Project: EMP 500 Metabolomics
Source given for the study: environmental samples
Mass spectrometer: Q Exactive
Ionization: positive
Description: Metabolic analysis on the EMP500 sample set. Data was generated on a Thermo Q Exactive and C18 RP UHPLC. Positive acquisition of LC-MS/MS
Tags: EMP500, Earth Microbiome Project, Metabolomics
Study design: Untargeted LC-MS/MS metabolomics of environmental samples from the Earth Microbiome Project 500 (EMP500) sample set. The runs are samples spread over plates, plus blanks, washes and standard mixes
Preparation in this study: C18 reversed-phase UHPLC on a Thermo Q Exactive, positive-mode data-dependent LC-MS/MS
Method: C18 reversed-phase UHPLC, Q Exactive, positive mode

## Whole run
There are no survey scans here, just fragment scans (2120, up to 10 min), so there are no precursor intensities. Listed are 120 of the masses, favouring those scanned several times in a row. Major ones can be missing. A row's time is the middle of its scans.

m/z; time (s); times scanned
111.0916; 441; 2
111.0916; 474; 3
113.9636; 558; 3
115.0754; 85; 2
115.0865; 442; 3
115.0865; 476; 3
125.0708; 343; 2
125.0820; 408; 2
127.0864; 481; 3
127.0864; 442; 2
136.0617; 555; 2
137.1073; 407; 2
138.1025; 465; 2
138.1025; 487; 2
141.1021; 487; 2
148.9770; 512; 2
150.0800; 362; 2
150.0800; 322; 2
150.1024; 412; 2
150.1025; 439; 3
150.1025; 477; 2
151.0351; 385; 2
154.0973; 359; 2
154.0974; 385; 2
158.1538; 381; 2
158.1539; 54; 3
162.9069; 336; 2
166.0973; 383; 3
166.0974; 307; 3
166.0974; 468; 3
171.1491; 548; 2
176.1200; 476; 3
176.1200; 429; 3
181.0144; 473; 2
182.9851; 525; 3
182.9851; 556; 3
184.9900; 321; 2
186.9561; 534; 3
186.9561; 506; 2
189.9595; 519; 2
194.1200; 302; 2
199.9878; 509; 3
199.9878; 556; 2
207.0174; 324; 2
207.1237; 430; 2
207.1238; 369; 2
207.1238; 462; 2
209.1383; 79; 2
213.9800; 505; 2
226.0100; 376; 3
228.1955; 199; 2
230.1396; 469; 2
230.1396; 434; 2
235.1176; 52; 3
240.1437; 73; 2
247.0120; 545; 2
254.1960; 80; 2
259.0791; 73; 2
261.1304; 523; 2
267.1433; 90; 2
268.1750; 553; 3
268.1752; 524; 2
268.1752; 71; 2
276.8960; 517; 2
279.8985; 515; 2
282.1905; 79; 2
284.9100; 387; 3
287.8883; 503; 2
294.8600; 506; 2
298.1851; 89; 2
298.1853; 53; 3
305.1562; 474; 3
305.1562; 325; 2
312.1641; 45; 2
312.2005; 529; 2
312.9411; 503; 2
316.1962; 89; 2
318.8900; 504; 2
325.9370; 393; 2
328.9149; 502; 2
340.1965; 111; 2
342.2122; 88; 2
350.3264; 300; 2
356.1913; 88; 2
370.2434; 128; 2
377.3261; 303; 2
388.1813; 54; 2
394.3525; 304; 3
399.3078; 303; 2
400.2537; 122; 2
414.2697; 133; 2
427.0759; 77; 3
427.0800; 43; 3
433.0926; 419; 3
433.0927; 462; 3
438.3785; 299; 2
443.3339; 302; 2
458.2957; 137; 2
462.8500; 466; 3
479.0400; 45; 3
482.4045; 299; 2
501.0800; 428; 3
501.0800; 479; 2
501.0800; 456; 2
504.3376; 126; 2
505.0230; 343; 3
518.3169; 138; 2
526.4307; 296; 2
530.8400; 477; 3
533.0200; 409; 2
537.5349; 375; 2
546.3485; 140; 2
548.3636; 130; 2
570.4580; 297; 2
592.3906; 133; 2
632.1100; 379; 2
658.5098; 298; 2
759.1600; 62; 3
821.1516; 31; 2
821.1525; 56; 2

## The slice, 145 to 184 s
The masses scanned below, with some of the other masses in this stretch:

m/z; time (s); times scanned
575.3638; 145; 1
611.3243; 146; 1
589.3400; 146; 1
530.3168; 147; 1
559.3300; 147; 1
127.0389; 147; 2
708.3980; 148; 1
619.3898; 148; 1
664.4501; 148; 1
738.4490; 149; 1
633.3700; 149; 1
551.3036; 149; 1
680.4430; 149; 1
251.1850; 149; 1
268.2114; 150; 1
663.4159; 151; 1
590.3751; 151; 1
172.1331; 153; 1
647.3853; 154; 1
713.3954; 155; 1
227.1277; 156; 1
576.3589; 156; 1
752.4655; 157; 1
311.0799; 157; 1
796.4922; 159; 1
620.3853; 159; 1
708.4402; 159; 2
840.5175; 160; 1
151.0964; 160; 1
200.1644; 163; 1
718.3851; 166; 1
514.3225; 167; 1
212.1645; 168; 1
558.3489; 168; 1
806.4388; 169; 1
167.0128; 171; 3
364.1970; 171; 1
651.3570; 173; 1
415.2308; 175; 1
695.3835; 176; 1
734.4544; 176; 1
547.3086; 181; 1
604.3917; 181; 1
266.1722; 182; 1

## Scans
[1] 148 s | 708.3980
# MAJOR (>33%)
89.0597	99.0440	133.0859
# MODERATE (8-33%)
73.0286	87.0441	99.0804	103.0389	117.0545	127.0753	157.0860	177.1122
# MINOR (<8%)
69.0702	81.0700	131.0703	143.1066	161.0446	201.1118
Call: By mass alone: 157.0860 C8H13O3+, 143.1066 C8H15O2+, 131.0703 C6H11O3+, 127.0753 C7H11O2+, 117.0545 C5H9O3+, 103.0389 C4H7O3+, 99.0804 C6H11O+, 99.0440 C5H7O2+, 89.0597 C4H9O2+, 87.0441 C4H7O2+, 81.0700 C6H9+, 73.0286 C3H5O2+. Formula candidates: C37H58NO12+ 0.10.

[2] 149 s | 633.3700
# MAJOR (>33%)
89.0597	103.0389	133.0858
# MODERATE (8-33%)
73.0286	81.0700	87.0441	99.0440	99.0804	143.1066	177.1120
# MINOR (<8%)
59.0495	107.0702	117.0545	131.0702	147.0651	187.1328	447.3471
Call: Likely formula C28H56O15 ([M+H]+, ion C28H57O15+).
Fragment ions:
  59.0495 = C3H7O+
  73.0286 = C3H5O2+
  81.0700 = C6H9+
  87.0441 = C4H7O2+
  89.0597 = C4H9O2+
  99.0440 = C5H7O2+
  99.0804 = C6H11O+
  103.0389 = C4H7O3+
  107.0702 = C4H11O3+
  117.0545 = C5H9O3+
  131.0702 = C6H11O3+
  143.1066 = C8H15O2+
  147.0651 = C6H11O4+
  177.1120 = C8H17O4+
  187.1328 = C10H19O3+

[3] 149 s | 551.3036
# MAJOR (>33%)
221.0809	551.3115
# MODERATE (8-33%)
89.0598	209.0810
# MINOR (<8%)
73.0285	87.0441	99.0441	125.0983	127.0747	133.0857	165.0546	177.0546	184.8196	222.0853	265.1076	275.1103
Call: By mass alone: 99.0441 C5H7O2+, 89.0598 C4H9O2+, 87.0441 C4H7O2+, 73.0285 C3H5O2+. Formula candidates: C24H48NaO12+ 0.28.

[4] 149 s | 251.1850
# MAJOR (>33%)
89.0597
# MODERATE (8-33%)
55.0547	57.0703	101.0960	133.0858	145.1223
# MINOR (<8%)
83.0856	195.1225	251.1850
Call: [M+H]+, C12H26O5, CCCCOCCOCCOCCOCCO, Tetraethyleneglycol monobutyl ether [level 2].
Fragment ions:
  55.0547 = C4H7+
  57.0703 = C4H9+ (piece *CCCC)
  83.0856 = C6H11+
  89.0597 = C4H9O2+ (piece *CCOCCO)
  101.0960 = C6H13O+ (piece *CCOCCCC)
  145.1223 = C8H17O2+ (piece *CCOCCOCCCC)
  195.1225 = C8H19O5+ (piece *OCCOCCOCCOCCO)
  251.1850 = precursor

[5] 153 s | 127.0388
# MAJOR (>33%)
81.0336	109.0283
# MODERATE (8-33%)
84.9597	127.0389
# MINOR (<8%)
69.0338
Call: Composition C6H7O3+; not identified further.
Fragment ions:
  69.0338 = C4H5O+ (C2H2O2 lost)
  81.0336 = C5H5O+ (CH2O2 lost)
  109.0283 = C6H5O2+ (H2O lost)
  127.0389 = precursor

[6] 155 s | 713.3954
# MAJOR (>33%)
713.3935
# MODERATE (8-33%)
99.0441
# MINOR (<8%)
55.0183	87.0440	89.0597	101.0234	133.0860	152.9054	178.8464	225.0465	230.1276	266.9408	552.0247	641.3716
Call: Likely formula C31H62O16 ([M+Na]+, ion C31H62NaO16+). This ion alone may not settle the call.
Fragment ions:
  55.0183 = C3H3O+
  87.0440 = C4H7O2+
  89.0597 = C4H9O2+
  99.0441 = C5H7O2+
  101.0234 = C4H5O3+
  713.3935 = precursor

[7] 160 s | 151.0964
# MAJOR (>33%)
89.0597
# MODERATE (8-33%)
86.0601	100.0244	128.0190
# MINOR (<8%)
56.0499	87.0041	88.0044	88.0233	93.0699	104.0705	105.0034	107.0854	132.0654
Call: Likely formula C6H14O4 ([M+H]+, ion C6H15O4+).
Possible structures for C6H14O4 [M+H]+ (probability):
  Triethylene glycol, OCCOCCOCCO, p=54%
  none of these, p=46%
Fragment ions:
  89.0597 = C4H9O2+ (C2H6O2 lost)

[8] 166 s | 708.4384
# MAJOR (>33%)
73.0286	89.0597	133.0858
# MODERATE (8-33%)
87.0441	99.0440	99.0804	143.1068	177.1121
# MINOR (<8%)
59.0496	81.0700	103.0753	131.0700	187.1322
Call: Elutes with scan 6, and together they fit one molecule, C31H62O16, as [M+Na]+ there and [M+NH4]+ here. So this ion is probably C31H66NO16+.
Fragment ions:
  59.0496 = C3H7O+
  73.0286 = C3H5O2+
  81.0700 = C6H9+
  87.0441 = C4H7O2+
  89.0597 = C4H9O2+
  99.0440 = C5H7O2+
  99.0804 = C6H11O+
  103.0753 = C5H11O2+
  131.0700 = C6H11O3+
  143.1068 = C8H15O2+
  177.1121 = C8H17O4+
  187.1322 = C10H19O3+

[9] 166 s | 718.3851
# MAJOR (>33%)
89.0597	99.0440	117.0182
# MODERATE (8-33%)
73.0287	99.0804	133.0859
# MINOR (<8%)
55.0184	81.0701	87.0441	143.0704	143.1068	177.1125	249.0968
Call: Formula candidates: C31H60NO17+ 0.55. Top candidate: [M+NH4]+ of C31H56O17. Assuming C31H60NO17+: peaks explained: 249.0968 C10H17O7+, 177.1125 C8H17O4+, 143.1068 C8H15O2+, 143.0704 C7H11O3+, 117.0182 C4H5O4+, 99.0804 C6H11O+, 99.0440 C5H7O2+, 89.0597 C4H9O2+, 87.0441 C4H7O2+, 81.0701 C6H9+, 73.0287 C3H5O2+, 55.0184 C3H3O+.

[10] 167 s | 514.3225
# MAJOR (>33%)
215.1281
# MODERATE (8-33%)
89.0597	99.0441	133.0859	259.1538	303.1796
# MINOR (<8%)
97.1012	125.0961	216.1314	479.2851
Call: Likely formula C23H44O11 ([M+NH4]+, ion C23H48NO11+).
Fragment ions:
  89.0597 = C4H9O2+
  97.1012 = C7H13+
  99.0441 = C5H7O2+
  125.0961 = C8H13O+
  215.1281 = C11H19O4+
  259.1538 = C13H23O5+
  479.2851 = C23H43O10+ (H2O + NH3 lost)

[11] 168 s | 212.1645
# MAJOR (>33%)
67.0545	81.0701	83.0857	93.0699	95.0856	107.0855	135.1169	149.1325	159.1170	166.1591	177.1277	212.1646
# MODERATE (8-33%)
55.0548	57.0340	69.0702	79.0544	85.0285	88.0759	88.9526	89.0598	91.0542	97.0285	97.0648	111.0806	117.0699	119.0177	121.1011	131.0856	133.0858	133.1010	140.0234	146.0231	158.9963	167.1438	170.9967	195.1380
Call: Likely formula C12H21NO2 ([M+H]+, ion C12H22NO2+).
Fragment ions:
  55.0548 = C4H7+
  57.0340 = C3H5O+
  67.0545 = C5H7+
  69.0702 = C5H9+
  79.0544 = C6H7+
  81.0701 = C6H9+
  83.0857 = C6H11+
  85.0285 = C4H5O2+
  88.0759 = C4H10NO+
  91.0542 = C7H7+
  93.0699 = C7H9+
  95.0856 = C7H11+
  97.0285 = C5H5O2+
  97.0648 = C6H9O+
  107.0855 = C8H11+
  111.0806 = C7H11O+
  117.0699 = C9H9+
  121.1011 = C9H13+ (C3H9NO2 lost)
  131.0856 = C10H11+
  135.1169 = C10H15+ (C2H7NO2 lost)
  149.1325 = C11H17+ (CH5NO2 lost)
  159.1170 = C12H15+ (2 H2O + NH3 lost)
  166.1591 = C11H20N+ (CH2O2 lost)
  167.1438 = C11H19O+ (CH3NO lost)
  177.1277 = C12H17O+ (H2O + NH3 lost)
  195.1380 = C12H19O2+ (NH3 lost)
  212.1646 = precursor

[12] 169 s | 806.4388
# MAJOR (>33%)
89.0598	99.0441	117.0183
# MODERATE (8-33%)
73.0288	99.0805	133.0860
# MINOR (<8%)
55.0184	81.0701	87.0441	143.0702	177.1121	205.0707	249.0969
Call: By mass alone: 99.0805 C6H11O+, 99.0441 C5H7O2+, 89.0598 C4H9O2+, 87.0441 C4H7O2+, 81.0701 C6H9+, 73.0288 C3H5O2+, 55.0184 C3H3O+.

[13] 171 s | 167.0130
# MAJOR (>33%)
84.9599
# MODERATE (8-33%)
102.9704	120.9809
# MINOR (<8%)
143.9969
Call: Likely inorganic or metal-containing ion.

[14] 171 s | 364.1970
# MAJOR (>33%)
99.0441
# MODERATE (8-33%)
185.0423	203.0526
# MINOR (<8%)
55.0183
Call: Likely C=CC(=O)OCCOCCOCCOCCOCCOC(=O)C=C (C16H26O8, [M+NH4]+). Class: Carboxylic acids and derivatives.
Possible structures for C16H26O8 [M+NH4]+ (probability):
  C=CC(=O)OCCOCCOCCOCCOCCOC(=O)C=C, p=74%
  none of these, p=26%
Fragment ions:
  55.0183 = C3H3O+
  99.0441 = C5H7O2+ (piece *CCOC(=O)C=C)

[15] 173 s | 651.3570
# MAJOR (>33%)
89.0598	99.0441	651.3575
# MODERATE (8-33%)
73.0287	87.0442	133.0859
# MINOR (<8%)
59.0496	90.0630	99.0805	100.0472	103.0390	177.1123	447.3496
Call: Likely formula C29H56O14 ([M+Na]+, ion C29H56NaO14+). This ion alone may not settle the call.
Fragment ions:
  59.0496 = C3H7O+
  73.0287 = C3H5O2+
  87.0442 = C4H7O2+
  89.0598 = C4H9O2+
  99.0441 = C5H7O2+
  99.0805 = C6H11O+
  103.0390 = C4H7O3+
  177.1123 = C8H17O4+
  651.3575 = precursor

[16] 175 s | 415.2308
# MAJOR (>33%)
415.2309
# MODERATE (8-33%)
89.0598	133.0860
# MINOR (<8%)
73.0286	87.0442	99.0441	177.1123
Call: By mass alone: 99.0441 C5H7O2+, 89.0598 C4H9O2+, 87.0442 C4H7O2+, 73.0286 C3H5O2+. Formula candidates: C21H35O8+ 0.20.

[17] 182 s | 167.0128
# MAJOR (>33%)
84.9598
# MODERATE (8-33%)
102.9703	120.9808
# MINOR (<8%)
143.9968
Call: Likely inorganic or metal-containing ion.

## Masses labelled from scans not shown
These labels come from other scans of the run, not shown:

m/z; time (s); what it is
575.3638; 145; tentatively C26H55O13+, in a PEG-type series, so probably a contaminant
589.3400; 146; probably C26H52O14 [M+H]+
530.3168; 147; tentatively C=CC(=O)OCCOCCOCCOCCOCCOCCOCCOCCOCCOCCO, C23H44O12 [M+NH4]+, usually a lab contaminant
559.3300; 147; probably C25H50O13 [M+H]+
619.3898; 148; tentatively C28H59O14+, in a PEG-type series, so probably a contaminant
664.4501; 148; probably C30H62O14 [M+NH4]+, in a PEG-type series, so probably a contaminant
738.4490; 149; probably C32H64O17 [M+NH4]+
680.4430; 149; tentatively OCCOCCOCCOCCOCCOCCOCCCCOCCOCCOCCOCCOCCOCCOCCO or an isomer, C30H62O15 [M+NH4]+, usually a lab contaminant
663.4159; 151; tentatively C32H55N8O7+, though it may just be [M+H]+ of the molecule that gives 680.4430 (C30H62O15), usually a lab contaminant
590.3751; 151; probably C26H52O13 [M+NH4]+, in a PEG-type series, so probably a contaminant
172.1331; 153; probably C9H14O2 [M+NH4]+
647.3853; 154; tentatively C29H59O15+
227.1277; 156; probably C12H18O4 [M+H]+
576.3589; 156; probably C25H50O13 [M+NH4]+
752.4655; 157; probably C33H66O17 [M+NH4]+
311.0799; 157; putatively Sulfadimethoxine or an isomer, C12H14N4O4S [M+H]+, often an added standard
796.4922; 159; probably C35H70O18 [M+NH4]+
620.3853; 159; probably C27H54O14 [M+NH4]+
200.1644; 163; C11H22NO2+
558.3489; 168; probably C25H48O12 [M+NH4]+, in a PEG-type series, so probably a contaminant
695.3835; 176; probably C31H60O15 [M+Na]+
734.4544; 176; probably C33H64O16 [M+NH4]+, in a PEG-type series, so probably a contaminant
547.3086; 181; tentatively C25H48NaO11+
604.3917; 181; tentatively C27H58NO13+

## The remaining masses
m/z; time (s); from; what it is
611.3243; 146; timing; probably [M+Na]+ of the molecule that gives 589.3400 (C26H52O14)
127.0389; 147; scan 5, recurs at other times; C6H7O3+ (perhaps background, or a peak's tail)
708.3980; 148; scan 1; unknown
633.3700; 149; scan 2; probably C28H56O15 [M+H]+
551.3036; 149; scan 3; unknown
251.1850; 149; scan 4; putatively Tetraethyleneglycol monobutyl ether, C12H26O5 [M+H]+, usually a lab contaminant
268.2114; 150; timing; probably [M+NH4]+ of the molecule that gives 251.1850 (putatively Tetraethyleneglycol monobutyl ether), usually a lab contaminant
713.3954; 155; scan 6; probably C31H62O16 [M+Na]+
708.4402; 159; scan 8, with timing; probably [M+NH4]+ of the molecule that gives 713.3954 (C31H62O16)
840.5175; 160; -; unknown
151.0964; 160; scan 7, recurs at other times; probably C6H14O4 [M+H]+ (perhaps background, or a peak's tail)
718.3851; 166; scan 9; unknown
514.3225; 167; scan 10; probably C23H44O11 [M+NH4]+, in a PEG-type series, so probably a contaminant
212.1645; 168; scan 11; probably C12H21NO2 [M+H]+
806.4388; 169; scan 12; unknown
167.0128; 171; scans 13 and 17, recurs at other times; probably an inorganic or metal-containing ion (perhaps background, or a peak's tail)
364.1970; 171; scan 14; likely C=CC(=O)OCCOCCOCCOCCOCCOC(=O)C=C, C16H26O8 [M+NH4]+, usually a lab contaminant
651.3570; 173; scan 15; probably C29H56O14 [M+Na]+
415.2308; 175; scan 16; unknown
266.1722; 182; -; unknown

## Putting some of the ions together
- At 146 s, 2 masses probably come from one molecule, C26H52O14: 589.3400 [M+H]+ and 611.3243 [M+Na]+.
- At 149 s, 2 masses probably come from one molecule, putatively Tetraethyleneglycol monobutyl ether (C12H26O5), usually a lab contaminant: 251.1850 [M+H]+ and 268.2114 [M+NH4]+.
- At 155 s, 2 masses probably come from one molecule, C31H62O16: 713.3954 [M+Na]+ and 708.4402 [M+NH4]+.